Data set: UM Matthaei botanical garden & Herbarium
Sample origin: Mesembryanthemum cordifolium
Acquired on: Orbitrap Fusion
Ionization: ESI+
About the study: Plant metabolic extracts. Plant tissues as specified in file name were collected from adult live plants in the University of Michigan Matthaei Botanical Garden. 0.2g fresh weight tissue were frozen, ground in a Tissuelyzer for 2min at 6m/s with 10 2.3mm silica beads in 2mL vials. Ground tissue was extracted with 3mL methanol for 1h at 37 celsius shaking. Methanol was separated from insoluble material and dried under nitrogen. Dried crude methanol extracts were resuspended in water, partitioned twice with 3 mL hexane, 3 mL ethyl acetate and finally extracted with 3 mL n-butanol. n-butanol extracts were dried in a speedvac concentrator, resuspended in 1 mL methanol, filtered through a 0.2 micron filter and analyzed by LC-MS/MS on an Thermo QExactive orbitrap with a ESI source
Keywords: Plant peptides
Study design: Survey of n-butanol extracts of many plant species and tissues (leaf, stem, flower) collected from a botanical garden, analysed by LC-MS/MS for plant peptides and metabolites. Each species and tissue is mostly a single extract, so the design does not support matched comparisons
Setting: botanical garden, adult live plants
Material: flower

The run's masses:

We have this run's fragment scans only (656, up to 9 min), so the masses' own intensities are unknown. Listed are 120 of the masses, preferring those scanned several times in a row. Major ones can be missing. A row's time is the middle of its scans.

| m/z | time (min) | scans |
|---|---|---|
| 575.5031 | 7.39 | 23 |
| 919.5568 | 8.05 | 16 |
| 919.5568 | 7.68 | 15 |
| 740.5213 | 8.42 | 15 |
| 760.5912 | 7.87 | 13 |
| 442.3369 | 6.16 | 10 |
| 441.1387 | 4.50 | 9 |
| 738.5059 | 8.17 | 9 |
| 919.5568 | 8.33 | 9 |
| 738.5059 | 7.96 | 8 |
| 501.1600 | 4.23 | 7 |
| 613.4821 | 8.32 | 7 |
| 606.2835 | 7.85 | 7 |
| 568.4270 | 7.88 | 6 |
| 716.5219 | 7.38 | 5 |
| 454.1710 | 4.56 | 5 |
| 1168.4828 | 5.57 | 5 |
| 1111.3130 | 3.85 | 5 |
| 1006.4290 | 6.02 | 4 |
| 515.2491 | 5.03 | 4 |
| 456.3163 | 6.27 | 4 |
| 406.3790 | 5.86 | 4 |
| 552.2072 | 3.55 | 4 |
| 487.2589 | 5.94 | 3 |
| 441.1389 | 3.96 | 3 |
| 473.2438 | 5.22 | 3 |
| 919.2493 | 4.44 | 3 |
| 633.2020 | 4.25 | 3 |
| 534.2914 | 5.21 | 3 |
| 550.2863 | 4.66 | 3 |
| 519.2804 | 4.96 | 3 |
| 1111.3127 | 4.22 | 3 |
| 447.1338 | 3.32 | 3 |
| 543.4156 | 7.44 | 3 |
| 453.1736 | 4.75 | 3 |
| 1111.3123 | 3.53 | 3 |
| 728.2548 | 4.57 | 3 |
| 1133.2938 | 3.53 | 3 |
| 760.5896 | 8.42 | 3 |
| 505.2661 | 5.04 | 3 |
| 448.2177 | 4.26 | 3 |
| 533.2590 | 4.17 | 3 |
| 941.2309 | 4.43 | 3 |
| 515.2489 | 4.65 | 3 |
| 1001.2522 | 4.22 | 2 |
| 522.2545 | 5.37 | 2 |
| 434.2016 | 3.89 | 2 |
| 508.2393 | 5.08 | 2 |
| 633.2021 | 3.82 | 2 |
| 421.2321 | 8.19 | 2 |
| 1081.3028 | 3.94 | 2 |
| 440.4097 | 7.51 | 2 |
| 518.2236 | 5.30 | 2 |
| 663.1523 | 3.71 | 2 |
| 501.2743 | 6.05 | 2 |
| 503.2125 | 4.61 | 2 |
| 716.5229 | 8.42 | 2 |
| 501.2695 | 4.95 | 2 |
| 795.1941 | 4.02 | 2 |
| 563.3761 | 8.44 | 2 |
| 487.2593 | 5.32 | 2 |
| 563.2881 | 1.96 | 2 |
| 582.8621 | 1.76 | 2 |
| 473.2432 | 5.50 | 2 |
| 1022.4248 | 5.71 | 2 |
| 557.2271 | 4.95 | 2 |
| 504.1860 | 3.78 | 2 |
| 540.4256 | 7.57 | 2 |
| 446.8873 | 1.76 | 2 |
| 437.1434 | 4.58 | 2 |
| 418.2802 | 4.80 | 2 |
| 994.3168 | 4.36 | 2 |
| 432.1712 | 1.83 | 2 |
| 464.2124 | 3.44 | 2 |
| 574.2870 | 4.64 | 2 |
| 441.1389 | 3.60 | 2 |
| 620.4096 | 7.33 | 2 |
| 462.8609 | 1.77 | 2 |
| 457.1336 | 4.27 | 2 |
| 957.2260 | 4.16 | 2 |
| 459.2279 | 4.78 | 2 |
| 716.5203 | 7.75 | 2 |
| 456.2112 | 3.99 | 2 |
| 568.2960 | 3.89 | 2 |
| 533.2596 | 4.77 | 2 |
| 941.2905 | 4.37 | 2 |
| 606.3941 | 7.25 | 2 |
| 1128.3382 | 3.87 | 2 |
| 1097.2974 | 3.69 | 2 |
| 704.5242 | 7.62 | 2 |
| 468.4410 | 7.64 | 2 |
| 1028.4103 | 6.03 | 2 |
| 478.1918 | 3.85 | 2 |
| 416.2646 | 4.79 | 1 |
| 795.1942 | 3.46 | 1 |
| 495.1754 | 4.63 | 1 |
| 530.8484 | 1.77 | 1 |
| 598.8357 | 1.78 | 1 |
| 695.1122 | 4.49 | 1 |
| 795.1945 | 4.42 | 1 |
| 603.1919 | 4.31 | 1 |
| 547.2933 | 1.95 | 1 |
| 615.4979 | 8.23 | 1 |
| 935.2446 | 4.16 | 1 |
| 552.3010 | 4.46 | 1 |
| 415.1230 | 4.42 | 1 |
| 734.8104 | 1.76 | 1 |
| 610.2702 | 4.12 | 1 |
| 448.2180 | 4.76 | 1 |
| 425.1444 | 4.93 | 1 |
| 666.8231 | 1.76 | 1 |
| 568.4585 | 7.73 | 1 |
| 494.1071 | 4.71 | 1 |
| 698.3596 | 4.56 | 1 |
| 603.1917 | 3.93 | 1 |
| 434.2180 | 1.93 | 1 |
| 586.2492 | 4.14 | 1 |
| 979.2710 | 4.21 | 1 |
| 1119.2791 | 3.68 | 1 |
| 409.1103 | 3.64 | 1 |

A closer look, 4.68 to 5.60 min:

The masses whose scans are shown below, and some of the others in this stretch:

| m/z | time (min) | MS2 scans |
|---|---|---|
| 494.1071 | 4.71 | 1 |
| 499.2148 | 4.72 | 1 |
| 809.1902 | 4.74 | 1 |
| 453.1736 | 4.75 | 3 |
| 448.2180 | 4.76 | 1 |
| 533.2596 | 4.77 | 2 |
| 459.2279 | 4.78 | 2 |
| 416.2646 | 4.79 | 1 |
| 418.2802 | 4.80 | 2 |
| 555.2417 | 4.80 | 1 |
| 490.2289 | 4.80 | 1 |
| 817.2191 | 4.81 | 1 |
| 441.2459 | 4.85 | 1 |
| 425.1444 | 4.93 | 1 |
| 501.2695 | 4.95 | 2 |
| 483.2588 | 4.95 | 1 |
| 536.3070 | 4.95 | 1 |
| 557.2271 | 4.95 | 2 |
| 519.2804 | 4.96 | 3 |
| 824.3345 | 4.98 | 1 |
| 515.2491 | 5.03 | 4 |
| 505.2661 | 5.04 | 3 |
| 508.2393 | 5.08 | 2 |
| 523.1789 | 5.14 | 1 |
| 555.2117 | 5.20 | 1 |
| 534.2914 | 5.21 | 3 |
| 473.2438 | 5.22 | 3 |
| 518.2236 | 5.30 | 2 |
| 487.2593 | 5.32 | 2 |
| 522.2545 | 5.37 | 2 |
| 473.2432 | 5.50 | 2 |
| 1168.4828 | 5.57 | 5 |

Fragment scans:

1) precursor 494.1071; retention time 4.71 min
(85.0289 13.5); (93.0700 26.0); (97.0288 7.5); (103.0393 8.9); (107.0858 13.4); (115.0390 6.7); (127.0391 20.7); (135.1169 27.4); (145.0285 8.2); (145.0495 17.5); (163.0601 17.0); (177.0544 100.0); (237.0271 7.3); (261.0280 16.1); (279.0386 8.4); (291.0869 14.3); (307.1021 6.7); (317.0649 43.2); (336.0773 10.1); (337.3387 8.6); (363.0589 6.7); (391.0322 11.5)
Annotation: Fragments with one fitting formula: 135.1169 C10H15+, 127.0391 C6H7O3+, 115.0390 C5H7O3+, 107.0858 C8H11+, 103.0393 C4H7O3+, 97.0288 C5H5O2+, 93.0700 C7H9+, 85.0289 C4H5O2+. Candidate ion formulas, none certain: C25H20NO10+, score 0.27. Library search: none.

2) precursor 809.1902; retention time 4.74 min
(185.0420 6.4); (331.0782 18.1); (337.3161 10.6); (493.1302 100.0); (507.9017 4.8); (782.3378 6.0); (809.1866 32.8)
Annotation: C37H38NaO19+; most likely C37H38O19 as [M+Na]+. No structure assigned.
Peak formulas, by exact mass:
- 809.1866 precursor
- 331.0782 C15H16NaO7+
- 185.0420 C6H10NaO5+

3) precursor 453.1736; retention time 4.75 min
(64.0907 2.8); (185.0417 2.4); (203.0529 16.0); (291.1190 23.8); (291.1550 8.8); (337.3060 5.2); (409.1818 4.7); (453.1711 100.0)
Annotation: Composition C20H30NaO10+; not identified further. A better scan would help confirm this.

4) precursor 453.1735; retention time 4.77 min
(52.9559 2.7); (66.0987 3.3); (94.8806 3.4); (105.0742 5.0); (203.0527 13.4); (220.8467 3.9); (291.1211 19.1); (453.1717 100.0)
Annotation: Tentative composition C20H30NaO10+.
Peak formulas, by exact mass:
- 453.1717 precursor
- 291.1211 C14H20NaO5+ (loss of C6H10O5)
- 203.0527 C6H12NaO6+
Structure candidates for C20H30O10 [M+Na]+, most likely first:
- CC(C=CC(=O)O)=CC=CCC(OC1OC(CO)C(O)C(O)C1O)C(C)CC(=O)O, p=14%
- CC=C1C(OC2OC(CO)C(O)C(O)C2O)OC=C(C(C)=O)C1CC(=O)OCCC, p=7%
- CC12COC(C)(CC(OC3OC(CO)C(O)C(O)C3O)C1)C2(O)C=CC=CC(=O)O, p=5%
- something else, p=74%

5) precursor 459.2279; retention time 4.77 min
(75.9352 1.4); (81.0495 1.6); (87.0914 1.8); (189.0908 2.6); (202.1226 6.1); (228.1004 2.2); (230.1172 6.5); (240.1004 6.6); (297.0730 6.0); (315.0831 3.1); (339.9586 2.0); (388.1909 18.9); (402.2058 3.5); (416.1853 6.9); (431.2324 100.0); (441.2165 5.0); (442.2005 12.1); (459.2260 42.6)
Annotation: Neutral losses: NH3 to 442.2005, CO to 431.2324. Candidate ion formulas, none certain: C20H35N4O6S+, score 0.63. The first would be C20H34N4O6S as [M+H]+. Assuming C20H35N4O6S+: peaks explained: 442.2005 C20H32N3O6S+, 441.2165 C20H33N4O5S+, 431.2324 C19H35N4O5S+, 416.1853 C18H30N3O6S+, 388.1909 C17H30N3O5S+, 230.1172 C14H16NO2+, 202.1226 C13H16NO+. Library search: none.

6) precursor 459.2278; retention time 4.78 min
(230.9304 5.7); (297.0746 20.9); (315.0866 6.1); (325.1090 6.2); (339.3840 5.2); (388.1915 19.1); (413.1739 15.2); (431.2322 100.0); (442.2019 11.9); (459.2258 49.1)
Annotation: Neutral losses: NH3 to 442.2019, CO to 431.2322. Formula: undetermined. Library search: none.

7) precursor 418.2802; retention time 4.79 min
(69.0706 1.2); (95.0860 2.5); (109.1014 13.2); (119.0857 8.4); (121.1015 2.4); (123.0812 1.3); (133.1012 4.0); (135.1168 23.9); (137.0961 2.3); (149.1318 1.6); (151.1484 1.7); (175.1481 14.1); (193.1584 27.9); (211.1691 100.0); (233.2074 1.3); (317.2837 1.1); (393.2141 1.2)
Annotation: C21H40NO7+; most likely C21H36O7 as [M+NH4]+. No structure assigned.
Peak formulas, by exact mass:
- 211.1691 C13H23O2+
- 193.1584 C13H21O+
- 175.1481 C13H19+
- 135.1168 C10H15+
- 119.0857 C9H11+
- 109.1014 C8H13+

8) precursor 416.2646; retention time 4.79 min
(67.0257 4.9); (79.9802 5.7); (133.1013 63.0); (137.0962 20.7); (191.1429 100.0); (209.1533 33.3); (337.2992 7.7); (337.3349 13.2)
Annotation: C21H38NO7+; most likely C21H34O7 as [M+NH4]+. No structure assigned.
Peak formulas, by exact mass:
- 209.1533 C13H21O2+
- 191.1429 C13H19O+
- 137.0962 C9H13O+
- 133.1013 C10H13+

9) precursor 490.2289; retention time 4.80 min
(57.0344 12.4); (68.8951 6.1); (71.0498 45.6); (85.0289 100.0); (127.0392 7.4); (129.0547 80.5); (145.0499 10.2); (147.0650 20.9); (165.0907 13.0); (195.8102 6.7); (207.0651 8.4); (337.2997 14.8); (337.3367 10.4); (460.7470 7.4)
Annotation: Tentatively Eugenol rutinoside, C=CCc1ccc(OC2OC(COC3OC(C)C(O)C(O)C3O)C(O)C(O)C2O)c(OC)c1 or a related isomer (C22H32O11, [M+NH4]+).
Peak formulas, by exact mass:
- 207.0651 C11H11O4+
- 165.0907 C10H13O2+
- 147.0650 C6H11O4+
- 145.0499 C6H9O4+
- 129.0547 C6H9O3+
- 127.0392 C6H7O3+
- 85.0289 C4H5O2+
- 71.0498 C4H7O+
- 57.0344 C3H5O+
Structure candidates for C22H32O11 [M+NH4]+, most likely first:
- Eugenol rutinoside, C=CCc1ccc(OC2OC(COC3OC(C)C(O)C(O)C3O)C(O)C(O)C2O)c(OC)c1, p=35%
- something else, p=65%

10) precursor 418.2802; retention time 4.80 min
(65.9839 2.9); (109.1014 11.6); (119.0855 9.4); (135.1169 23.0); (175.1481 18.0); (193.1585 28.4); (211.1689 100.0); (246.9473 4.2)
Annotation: C21H40NO7+; most likely C21H36O7 as [M+NH4]+. No structure assigned.
Peak formulas, by exact mass:
- 211.1689 C13H23O2+
- 193.1585 C13H21O+
- 175.1481 C13H19+
- 135.1169 C10H15+
- 119.0855 C9H11+
- 109.1014 C8H13+

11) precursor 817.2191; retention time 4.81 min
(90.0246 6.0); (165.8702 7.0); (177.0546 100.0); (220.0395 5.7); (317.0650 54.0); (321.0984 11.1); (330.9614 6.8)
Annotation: Tentatively COc1cc(C=CC(=O)OCC2OC(OC3C(Oc4c(-c5ccc(O)c(OC)c5)oc5cc(O)cc(O)c5c4=O)OC(CO)C(O)C3O)C(O)C(O)C2O)ccc1O or a related isomer (C38H40O20, [M+H]+). Class: Flavonoids.
Peak formulas, by exact mass:
- 321.0984 C16H17O7+
- 317.0650 C16H13O7+
- 177.0546 C10H9O3+
Structure candidates for C38H40O20 [M+H]+, most likely first:
- COc1cc(C=CC(=O)OCC2OC(OC3C(Oc4c(-c5ccc(O)c(OC)c5)oc5cc(O)cc(O)c5c4=O)OC(CO)C(O)C3O)C(O)C(O)C2O)ccc1O, p=16%
- COc1cc(C=CC(=O)OCC2OC(Oc3c(-c4ccc(O)c(OC)c4)oc4cc(O)cc(O)c4c3=O)C(OC3OC(CO)C(O)C(O)C3O)C(O)C2O)ccc1O (in silico), p=3%
- COc1cc(C=CC(=O)OCC2OC(Oc3c(-c4ccc(O)c(OC)c4)oc4cc(OC5OC(CO)C(O)C(O)C5O)cc(O)c4c3=O)C(O)C(O)C2O)ccc1O (in silico), p=3%
- something else, p=78%

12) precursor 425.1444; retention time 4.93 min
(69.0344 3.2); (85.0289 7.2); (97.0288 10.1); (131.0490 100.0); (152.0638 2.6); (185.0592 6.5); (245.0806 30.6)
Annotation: Tentative composition C20H25O10+.
Peak formulas, by exact mass:
- 245.0806 C14H13O4+ (loss of C6H12O6)
- 185.0592 C12H9O2+
- 131.0490 C9H7O+
- 97.0288 C5H5O2+
- 85.0289 C4H5O2+

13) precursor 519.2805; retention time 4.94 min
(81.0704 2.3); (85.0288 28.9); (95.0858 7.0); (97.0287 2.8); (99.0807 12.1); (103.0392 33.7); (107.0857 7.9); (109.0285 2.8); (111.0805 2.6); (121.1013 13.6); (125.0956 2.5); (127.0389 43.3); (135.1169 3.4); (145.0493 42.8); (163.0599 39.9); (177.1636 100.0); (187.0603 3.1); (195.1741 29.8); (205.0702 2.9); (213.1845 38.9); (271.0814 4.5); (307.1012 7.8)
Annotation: C25H43O11+; most likely C25H42O11 as [M+H]+. No structure assigned.
Peak formulas, by exact mass:
- 307.1012 C12H19O9+
- 271.0814 C12H15O7+
- 213.1845 C13H25O2+
- 195.1741 C13H23O+
- 177.1636 C13H21+
- 163.0599 C6H11O5+
- 145.0493 C6H9O4+
- 127.0389 C6H7O3+
- 121.1013 C9H13+
- 107.0857 C8H11+
- 103.0392 C4H7O3+
- 99.0807 C6H11O+
- 95.0858 C7H11+
- 85.0288 C4H5O2+

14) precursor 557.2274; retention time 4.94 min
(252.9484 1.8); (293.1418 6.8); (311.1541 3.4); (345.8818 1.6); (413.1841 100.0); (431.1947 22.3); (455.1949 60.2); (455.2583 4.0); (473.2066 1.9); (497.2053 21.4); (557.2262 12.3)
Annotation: Neutral losses: C2H4O2 to 497.2053. Candidate ion formulas, none certain: C32H33N2O7+, score 0.09. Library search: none.

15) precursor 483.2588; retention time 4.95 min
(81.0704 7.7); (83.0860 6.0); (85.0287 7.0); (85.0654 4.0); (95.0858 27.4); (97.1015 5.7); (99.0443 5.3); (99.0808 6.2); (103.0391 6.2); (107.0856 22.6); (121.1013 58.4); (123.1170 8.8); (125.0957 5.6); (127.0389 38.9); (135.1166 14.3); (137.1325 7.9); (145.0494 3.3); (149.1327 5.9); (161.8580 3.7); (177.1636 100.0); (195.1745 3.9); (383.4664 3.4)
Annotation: Comes out with scan 13, and together they fit one molecule, C25H42O11, as [M+H]+ there and [M+H-2H2O]+ here. That would make the ion C25H39O9+.
Peak formulas, by exact mass:
- 177.1636 C13H21+
- 149.1327 C11H17+
- 137.1325 C10H17+
- 135.1166 C10H15+
- 127.0389 C6H7O3+
- 125.0957 C8H13O+
- 123.1170 C9H15+
- 121.1013 C9H13+
- 107.0856 C8H11+
- 103.0391 C4H7O3+
- 99.0808 C6H11O+
- 99.0443 C5H7O2+
- 97.1015 C7H13+
- 95.0858 C7H11+
- 85.0654 C5H9O+
- 85.0287 C4H5O2+
- 83.0860 C6H11+
- 81.0704 C6H9+

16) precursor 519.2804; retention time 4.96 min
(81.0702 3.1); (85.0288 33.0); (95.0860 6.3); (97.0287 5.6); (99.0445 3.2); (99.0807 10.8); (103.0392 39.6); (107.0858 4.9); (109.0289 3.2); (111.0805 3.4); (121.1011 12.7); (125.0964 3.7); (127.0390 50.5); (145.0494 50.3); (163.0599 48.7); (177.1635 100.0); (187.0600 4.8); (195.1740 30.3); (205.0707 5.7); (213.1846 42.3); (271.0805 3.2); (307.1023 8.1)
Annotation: C25H43O11+; most likely C25H42O11 as [M+H]+. No structure assigned.
Peak formulas, by exact mass:
- 307.1023 C12H19O9+
- 213.1846 C13H25O2+
- 205.0707 C8H13O6+
- 195.1740 C13H23O+
- 187.0600 C8H11O5+
- 177.1635 C13H21+
- 163.0599 C6H11O5+
- 145.0494 C6H9O4+
- 127.0390 C6H7O3+
- 121.1011 C9H13+
- 107.0858 C8H11+
- 103.0392 C4H7O3+
- 99.0807 C6H11O+
- 97.0287 C5H5O2+
- 95.0860 C7H11+
- 85.0288 C4H5O2+

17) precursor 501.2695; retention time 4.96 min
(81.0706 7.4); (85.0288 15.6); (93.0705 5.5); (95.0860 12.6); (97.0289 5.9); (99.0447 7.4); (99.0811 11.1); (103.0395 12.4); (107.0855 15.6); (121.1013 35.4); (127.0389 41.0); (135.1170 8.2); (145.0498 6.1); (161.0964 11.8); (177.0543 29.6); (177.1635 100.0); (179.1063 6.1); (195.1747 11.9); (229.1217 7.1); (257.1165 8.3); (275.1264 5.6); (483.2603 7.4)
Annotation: Elutes with scan 13, and together they fit one molecule, C25H42O11, as [M+H]+ there and [M+H-H2O]+ here. That would make the ion C25H41O10+.
Peak formulas, by exact mass:
- 483.2603 C25H39O9+ (loss of H2O)
- 257.1165 C16H17O3+
- 229.1217 C15H17O2+
- 195.1747 C13H23O+
- 179.1063 C11H15O2+
- 177.1635 C13H21+
- 177.0543 C10H9O3+
- 161.0964 C11H13O+
- 145.0498 C6H9O4+
- 135.1170 C10H15+
- 127.0389 C6H7O3+
- 121.1013 C9H13+
- 107.0855 C8H11+
- 103.0395 C4H7O3+
- 99.0811 C6H11O+
- 99.0447 C5H7O2+
- 97.0289 C5H5O2+
- 95.0860 C7H11+
- 93.0705 C7H9+
- 85.0288 C4H5O2+
- 81.0706 C6H9+

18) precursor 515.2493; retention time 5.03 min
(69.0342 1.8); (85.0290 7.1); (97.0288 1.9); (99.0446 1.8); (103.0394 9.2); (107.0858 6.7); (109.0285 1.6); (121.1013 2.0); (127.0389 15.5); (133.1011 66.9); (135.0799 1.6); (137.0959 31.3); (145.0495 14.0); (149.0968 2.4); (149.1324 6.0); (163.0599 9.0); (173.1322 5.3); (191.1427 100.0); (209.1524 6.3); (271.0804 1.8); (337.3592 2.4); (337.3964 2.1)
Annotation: Composition C25H39O11+; not identified further.
Peak formulas, by exact mass:
- 191.1427 C13H19O+
- 173.1322 C13H17+
- 163.0599 C6H11O5+
- 149.1324 C11H17+
- 145.0495 C6H9O4+
- 137.0959 C9H13O+
- 133.1011 C10H13+
- 127.0389 C6H7O3+
- 107.0858 C8H11+
- 103.0394 C4H7O3+
- 85.0290 C4H5O2+

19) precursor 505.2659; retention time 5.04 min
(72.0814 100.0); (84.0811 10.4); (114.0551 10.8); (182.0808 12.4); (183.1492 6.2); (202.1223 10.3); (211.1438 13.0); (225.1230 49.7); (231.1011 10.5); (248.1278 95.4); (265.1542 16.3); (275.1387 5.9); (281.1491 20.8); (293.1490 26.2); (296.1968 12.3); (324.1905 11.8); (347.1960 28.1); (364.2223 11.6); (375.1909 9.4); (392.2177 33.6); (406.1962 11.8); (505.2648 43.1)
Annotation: C25H37N4O7+; most likely C25H36N4O7 as [M+H]+. No structure assigned.
Peak formulas, by exact mass:
- 505.2648 precursor
- 406.1962 C20H28N3O6+ (loss of C5H9NO)
- 392.2177 C20H30N3O5+ (loss of C5H7NO2)
- 375.1909 C20H27N2O5+ (loss of C5H10N2O2)
- 364.2223 C19H30N3O4+ (loss of C6H7NO3)
- 347.1960 C19H27N2O4+ (loss of C6H10N2O3)
- 324.1905 C16H26N3O4+ (loss of C9H11NO3)
- 296.1968 C15H26N3O3+
- 293.1490 C15H21N2O4+
- 281.1491 C14H21N2O4+
- 275.1387 C15H19N2O3+
- 265.1542 C14H21N2O3+
- 248.1278 C14H18NO3+
- 231.1011 C14H15O3+
- 225.1230 C11H17N2O3+
- 211.1438 C11H19N2O2+
- 202.1223 C13H16NO+
- 183.1492 C10H19N2O+
- 182.0808 C9H12NO3+
- 114.0551 C5H8NO2+
- 84.0811 C5H10N+
- 72.0814 C4H10N+
Structure candidates for C25H36N4O7 [M+H]+, most likely first:
- CC(=O)NC(C)C(=O)NC1C(=O)NC(C(C)C)C(=O)NC(C(=O)O)Cc2ccc(cc2)OC1C(C)C (in silico), p=15%
- something else, p=85%

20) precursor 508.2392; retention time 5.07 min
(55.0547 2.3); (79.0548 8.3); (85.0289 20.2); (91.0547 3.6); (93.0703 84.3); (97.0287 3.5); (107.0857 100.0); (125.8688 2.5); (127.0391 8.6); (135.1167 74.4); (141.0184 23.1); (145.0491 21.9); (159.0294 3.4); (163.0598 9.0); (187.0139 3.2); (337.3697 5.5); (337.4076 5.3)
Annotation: C22H38NO12+; most likely C22H34O12 as [M+NH4]+. No structure assigned.
Peak formulas, by exact mass:
- 163.0598 C6H11O5+
- 145.0491 C6H9O4+
- 141.0184 C6H5O4+
- 135.1167 C10H15+
- 127.0391 C6H7O3+
- 107.0857 C8H11+
- 93.0703 C7H9+
- 85.0289 C4H5O2+
- 79.0548 C6H7+

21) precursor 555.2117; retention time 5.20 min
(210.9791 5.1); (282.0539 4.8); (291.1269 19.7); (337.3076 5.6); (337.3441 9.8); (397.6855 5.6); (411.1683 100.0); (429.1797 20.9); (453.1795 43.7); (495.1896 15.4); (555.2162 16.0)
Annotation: Neutral losses: C2H4O2 to 495.1896. Candidate ion formulas, none certain: C32H31N2O7+, score 0.10. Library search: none.

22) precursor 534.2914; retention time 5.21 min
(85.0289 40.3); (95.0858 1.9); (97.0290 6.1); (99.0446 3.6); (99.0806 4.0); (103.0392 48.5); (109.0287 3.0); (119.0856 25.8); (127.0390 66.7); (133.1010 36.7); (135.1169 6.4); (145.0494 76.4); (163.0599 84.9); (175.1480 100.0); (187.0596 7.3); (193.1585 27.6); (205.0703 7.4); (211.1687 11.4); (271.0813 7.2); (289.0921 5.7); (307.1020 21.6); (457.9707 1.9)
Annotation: C25H44NO11+; most likely C25H40O11 as [M+NH4]+. No structure assigned. Class: Saccharolipids.
Peak formulas, by exact mass:
- 307.1020 C12H19O9+
- 289.0921 C12H17O8+
- 271.0813 C12H15O7+
- 211.1687 C13H23O2+
- 205.0703 C8H13O6+
- 193.1585 C13H21O+
- 187.0596 C8H11O5+
- 175.1480 C13H19+
- 163.0599 C6H11O5+
- 145.0494 C6H9O4+
- 135.1169 C10H15+
- 133.1010 C10H13+
- 127.0390 C6H7O3+
- 119.0856 C9H11+
- 103.0392 C4H7O3+
- 97.0290 C5H5O2+
- 85.0289 C4H5O2+

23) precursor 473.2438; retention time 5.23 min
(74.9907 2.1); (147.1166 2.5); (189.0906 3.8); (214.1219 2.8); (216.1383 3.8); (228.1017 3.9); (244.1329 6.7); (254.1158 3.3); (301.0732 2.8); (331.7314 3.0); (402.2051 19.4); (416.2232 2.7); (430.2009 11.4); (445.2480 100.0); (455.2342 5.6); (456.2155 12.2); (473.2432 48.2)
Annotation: C29H33N2O4+; most likely C29H32N2O4 as [M+H]+. No structure assigned.
Peak formulas, by exact mass:
- 473.2432 precursor
- 456.2155 C29H30NO4+ (loss of NH3)
- 455.2342 C29H31N2O3+ (loss of H2O)
- 445.2480 C28H33N2O3+ (loss of CO)
- 430.2009 C27H28NO4+ (loss of C2H5N)
- 402.2051 C26H28NO3+ (loss of C3H5NO)
- 244.1329 C15H18NO2+

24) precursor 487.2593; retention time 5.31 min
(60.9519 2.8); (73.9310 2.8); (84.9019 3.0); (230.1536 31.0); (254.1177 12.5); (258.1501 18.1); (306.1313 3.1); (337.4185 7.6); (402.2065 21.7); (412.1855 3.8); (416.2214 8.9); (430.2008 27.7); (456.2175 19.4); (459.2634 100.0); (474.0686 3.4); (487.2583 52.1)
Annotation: Tentative composition C30H35N2O4+.
Peak formulas, by exact mass:
- 487.2583 precursor
- 459.2634 C29H35N2O3+ (loss of CO)
- 456.2175 C29H30NO4+ (loss of CH5N)
- 430.2008 C27H28NO4+ (loss of C3H7N)
- 416.2214 C27H30NO3+ (loss of C3H5NO)
- 402.2065 C26H28NO3+ (loss of C4H7NO)
- 258.1501 C16H20NO2+
- 254.1177 C16H16NO2+
- 230.1536 C15H20NO+

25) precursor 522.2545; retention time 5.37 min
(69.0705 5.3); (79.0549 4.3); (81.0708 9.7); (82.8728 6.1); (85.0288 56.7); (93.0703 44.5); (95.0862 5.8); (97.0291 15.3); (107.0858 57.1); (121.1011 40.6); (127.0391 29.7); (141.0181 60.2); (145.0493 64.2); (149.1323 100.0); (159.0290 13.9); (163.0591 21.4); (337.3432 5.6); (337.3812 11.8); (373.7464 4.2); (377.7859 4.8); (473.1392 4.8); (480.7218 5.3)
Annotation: C23H40NO12+; most likely C23H36O12 as [M+NH4]+. No structure assigned.
Peak formulas, by exact mass:
- 159.0290 C6H7O5+
- 149.1323 C11H17+
- 145.0493 C6H9O4+
- 141.0181 C6H5O4+
- 127.0391 C6H7O3+
- 121.1011 C9H13+
- 107.0858 C8H11+
- 97.0291 C5H5O2+
- 95.0862 C7H11+
- 93.0703 C7H9+
- 85.0288 C4H5O2+
- 81.0708 C6H9+
- 79.0549 C6H7+
- 69.0705 C5H9+

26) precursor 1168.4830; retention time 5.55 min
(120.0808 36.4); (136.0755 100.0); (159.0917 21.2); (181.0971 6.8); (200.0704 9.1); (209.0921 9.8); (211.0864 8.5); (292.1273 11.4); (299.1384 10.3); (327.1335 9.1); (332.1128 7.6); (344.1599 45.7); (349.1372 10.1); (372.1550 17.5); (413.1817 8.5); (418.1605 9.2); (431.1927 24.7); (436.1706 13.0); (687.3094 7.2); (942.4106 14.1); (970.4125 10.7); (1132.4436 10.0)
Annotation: Fragments with one fitting formula: 159.0917 C10H11N2+, 120.0808 C8H10N+. Formula: undetermined. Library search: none.

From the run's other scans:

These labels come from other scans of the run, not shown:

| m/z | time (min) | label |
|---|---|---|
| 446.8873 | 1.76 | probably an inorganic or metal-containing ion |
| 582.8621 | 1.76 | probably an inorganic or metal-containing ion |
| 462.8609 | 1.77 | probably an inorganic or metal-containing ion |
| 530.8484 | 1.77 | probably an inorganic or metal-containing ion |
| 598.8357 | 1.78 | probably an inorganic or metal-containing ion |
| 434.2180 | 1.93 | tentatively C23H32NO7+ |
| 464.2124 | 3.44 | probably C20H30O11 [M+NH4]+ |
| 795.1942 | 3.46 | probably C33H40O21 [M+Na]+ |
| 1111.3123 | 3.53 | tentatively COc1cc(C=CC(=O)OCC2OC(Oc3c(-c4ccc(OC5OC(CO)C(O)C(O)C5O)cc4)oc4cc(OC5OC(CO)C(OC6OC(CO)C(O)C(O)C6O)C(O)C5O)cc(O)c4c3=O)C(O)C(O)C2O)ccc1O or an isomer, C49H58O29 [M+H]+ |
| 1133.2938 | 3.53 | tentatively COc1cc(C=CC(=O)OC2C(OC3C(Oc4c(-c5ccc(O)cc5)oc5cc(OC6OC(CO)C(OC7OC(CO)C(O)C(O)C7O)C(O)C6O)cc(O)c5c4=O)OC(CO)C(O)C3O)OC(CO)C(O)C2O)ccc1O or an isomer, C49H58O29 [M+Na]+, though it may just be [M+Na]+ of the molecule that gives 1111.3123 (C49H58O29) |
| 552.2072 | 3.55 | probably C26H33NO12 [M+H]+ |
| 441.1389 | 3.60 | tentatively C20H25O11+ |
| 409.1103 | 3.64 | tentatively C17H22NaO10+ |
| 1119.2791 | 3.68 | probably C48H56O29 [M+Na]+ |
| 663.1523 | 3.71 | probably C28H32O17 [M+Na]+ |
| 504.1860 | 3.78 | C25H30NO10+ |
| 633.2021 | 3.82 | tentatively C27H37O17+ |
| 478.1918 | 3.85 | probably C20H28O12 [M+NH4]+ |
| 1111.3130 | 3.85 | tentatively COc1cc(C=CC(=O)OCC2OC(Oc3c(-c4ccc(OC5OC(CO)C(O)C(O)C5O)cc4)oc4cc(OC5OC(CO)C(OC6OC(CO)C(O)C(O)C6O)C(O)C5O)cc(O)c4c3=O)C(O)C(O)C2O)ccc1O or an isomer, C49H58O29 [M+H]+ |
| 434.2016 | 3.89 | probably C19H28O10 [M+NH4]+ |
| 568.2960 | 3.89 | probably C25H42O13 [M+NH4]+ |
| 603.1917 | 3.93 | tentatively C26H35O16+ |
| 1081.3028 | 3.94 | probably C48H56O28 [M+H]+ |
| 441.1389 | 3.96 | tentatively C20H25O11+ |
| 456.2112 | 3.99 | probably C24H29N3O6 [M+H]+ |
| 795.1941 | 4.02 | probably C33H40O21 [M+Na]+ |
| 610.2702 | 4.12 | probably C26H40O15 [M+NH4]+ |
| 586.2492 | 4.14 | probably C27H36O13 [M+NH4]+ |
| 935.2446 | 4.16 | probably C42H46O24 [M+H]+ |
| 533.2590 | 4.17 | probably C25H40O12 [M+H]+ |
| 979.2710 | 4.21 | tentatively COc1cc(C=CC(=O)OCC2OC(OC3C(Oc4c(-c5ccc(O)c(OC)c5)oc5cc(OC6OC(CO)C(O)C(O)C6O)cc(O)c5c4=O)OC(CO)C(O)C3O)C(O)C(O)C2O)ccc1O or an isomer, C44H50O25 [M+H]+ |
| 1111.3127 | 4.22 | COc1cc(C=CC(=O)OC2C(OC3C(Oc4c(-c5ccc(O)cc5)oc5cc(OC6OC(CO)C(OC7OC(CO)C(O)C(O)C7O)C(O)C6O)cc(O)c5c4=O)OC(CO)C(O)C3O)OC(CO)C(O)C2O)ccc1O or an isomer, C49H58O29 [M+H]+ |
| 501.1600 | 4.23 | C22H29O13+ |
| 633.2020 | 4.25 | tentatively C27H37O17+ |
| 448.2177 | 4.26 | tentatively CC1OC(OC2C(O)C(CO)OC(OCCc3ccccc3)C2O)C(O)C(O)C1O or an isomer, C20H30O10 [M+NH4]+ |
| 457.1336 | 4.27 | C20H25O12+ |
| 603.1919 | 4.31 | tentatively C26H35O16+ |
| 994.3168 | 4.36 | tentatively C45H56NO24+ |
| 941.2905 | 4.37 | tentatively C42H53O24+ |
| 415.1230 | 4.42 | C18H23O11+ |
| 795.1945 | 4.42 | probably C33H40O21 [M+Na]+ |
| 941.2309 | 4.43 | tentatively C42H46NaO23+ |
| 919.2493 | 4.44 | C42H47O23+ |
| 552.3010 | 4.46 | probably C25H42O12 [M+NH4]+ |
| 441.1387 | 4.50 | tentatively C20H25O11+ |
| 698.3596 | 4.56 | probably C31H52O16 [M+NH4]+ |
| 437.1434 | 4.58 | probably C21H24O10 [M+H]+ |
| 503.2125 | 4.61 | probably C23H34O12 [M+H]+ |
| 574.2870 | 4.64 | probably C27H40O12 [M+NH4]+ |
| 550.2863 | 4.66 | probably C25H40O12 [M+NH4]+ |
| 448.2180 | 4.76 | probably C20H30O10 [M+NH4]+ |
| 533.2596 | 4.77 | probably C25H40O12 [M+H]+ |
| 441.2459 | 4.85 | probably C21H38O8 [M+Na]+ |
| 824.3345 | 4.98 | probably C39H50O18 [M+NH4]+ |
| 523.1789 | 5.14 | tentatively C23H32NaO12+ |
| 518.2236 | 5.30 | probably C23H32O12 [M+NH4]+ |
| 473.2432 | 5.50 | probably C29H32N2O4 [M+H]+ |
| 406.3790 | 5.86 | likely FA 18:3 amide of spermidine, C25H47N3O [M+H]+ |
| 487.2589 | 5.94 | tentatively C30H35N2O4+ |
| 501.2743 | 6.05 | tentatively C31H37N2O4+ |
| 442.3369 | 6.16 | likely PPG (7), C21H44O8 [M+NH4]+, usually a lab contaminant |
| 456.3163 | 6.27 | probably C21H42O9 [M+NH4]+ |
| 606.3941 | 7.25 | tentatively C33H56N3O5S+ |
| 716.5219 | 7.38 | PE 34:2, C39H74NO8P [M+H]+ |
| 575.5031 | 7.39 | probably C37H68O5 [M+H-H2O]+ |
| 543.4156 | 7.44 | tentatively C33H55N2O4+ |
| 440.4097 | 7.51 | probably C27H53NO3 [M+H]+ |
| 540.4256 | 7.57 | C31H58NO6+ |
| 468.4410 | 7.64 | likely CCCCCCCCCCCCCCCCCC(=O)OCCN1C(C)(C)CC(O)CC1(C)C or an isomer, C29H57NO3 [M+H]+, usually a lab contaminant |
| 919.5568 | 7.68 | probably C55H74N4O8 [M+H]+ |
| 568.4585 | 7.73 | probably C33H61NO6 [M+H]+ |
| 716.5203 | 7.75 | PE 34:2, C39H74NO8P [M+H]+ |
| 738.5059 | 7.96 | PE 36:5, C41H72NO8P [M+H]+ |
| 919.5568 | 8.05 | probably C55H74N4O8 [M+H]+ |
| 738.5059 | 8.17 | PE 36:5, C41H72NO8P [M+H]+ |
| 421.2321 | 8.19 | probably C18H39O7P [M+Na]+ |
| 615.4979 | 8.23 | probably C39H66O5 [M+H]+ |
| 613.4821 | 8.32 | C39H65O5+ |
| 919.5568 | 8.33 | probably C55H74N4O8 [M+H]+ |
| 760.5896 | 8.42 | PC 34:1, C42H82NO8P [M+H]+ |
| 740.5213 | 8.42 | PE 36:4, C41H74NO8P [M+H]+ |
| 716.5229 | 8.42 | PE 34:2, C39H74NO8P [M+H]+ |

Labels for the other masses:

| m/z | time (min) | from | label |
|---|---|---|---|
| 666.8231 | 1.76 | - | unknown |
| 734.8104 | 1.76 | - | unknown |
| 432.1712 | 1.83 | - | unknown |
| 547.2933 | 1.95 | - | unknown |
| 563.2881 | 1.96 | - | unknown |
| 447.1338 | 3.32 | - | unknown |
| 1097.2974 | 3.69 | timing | probably [M+H]+ of the molecule that gives 1119.2791 (C48H56O29) |
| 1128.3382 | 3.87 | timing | probably [M+NH4]+ of the molecule that gives 1111.3130 (C49H58O29) |
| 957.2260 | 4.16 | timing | probably [M+Na]+ of the molecule that gives 935.2446 (C42H46O24) |
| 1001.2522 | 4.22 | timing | probably [M+Na]+ of the molecule that gives 979.2710 (C44H50O25) |
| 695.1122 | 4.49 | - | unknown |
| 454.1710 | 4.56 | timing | probably [M+NH4]+ of the molecule that gives 437.1434 (C21H24O10) |
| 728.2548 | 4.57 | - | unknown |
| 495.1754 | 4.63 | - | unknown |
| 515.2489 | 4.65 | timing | probably [M+H-H2O]+ of the molecule that gives 550.2863 (C25H40O12) |
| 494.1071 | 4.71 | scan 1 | unknown |
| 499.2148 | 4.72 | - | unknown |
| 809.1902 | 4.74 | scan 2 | probably C37H38O19 [M+Na]+ |
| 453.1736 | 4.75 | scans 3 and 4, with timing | probably [M+Na]+ of the molecule that gives 448.2180 (C20H30O10) |
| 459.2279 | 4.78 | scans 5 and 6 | unknown |
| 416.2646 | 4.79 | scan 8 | probably C21H34O7 [M+NH4]+ |
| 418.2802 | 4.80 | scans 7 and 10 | probably C21H36O7 [M+NH4]+ |
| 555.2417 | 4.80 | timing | probably [M+Na]+ of the molecule that gives 533.2596 (C25H40O12) |
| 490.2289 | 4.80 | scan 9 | tentatively Eugenol rutinoside or an isomer, C22H32O11 [M+NH4]+ |
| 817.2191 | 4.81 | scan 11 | tentatively COc1cc(C=CC(=O)OCC2OC(OC3C(Oc4c(-c5ccc(O)c(OC)c5)oc5cc(O)cc(O)c5c4=O)OC(CO)C(O)C3O)C(O)C(O)C2O)ccc1O or an isomer, C38H40O20 [M+H]+ |
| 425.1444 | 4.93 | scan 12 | tentatively C20H25O10+ |
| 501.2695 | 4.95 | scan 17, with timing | probably [M+H-H2O]+ of the molecule that gives 519.2804 (C25H42O11) |
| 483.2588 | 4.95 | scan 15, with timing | probably [M+H-2H2O]+ of the molecule that gives 519.2804 (C25H42O11) |
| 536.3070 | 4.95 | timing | probably [M+NH4]+ of the molecule that gives 519.2804 (C25H42O11) |
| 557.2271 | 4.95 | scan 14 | unknown |
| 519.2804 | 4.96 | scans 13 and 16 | probably C25H42O11 [M+H]+ |
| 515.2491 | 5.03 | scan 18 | C25H39O11+ |
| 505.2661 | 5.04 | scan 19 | probably C25H36N4O7 [M+H]+ |
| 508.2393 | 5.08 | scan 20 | probably C22H34O12 [M+NH4]+ |
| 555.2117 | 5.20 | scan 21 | unknown |
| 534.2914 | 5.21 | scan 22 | probably C25H40O11 [M+NH4]+ |
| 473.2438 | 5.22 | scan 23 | probably C29H32N2O4 [M+H]+ |
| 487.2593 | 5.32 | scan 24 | tentatively C30H35N2O4+ |
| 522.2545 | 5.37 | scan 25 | probably C23H36O12 [M+NH4]+ |
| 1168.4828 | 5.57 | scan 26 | unknown |
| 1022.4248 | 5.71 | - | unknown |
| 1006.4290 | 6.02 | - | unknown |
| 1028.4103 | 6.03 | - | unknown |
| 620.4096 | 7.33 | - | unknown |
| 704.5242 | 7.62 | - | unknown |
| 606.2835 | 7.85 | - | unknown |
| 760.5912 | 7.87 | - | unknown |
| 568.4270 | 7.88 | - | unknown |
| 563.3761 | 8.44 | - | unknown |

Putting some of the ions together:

- At 3.68 min, 2 masses probably come from one molecule, C48H56O29: 1119.2791 [M+Na]+ and 1097.2974 [M+H]+.
- At 3.85 min, 2 masses probably come from one molecule, tentatively COc1cc(C=CC(=O)OCC2OC(Oc3c(-c4ccc(OC5OC(CO)C(O)C(O)C5O)cc4)oc4cc(OC5OC(CO)C(OC6OC(CO)C(O)C(O)C6O)C(O)C5O)cc(O)c4c3=O)C(O)C(O)C2O)ccc1O or an isomer (C49H58O29): 1111.3130 [M+H]+ and 1128.3382 [M+NH4]+.
- At 4.16 min, 2 masses probably come from one molecule, C42H46O24: 935.2446 [M+H]+ and 957.2260 [M+Na]+.
- At 4.21 min, 2 masses probably come from one molecule, tentatively COc1cc(C=CC(=O)OCC2OC(OC3C(Oc4c(-c5ccc(O)c(OC)c5)oc5cc(OC6OC(CO)C(O)C(O)C6O)cc(O)c5c4=O)OC(CO)C(O)C3O)C(O)C(O)C2O)ccc1O or an isomer (C44H50O25): 979.2710 [M+H]+ and 1001.2522 [M+Na]+.
- At 4.58 min, 2 masses probably come from one molecule, C21H24O10: 437.1434 [M+H]+ and 454.1710 [M+NH4]+.
- At 4.66 min, 2 masses probably come from one molecule, C25H40O12: 550.2863 [M+NH4]+ and 515.2489 [M+H-H2O]+.
- At 4.76 min, 2 masses probably come from one molecule, C20H30O10: 448.2180 [M+NH4]+ and 453.1736 [M+Na]+.
- At 4.77 min, 2 masses probably come from one molecule, C25H40O12: 533.2596 [M+H]+ and 555.2417 [M+Na]+.
- At 4.96 min, 4 masses probably come from one molecule, C25H42O11: 519.2804 [M+H]+, 536.3070 [M+NH4]+, 501.2695 [M+H-H2O]+ and 483.2588 [M+H-2H2O]+.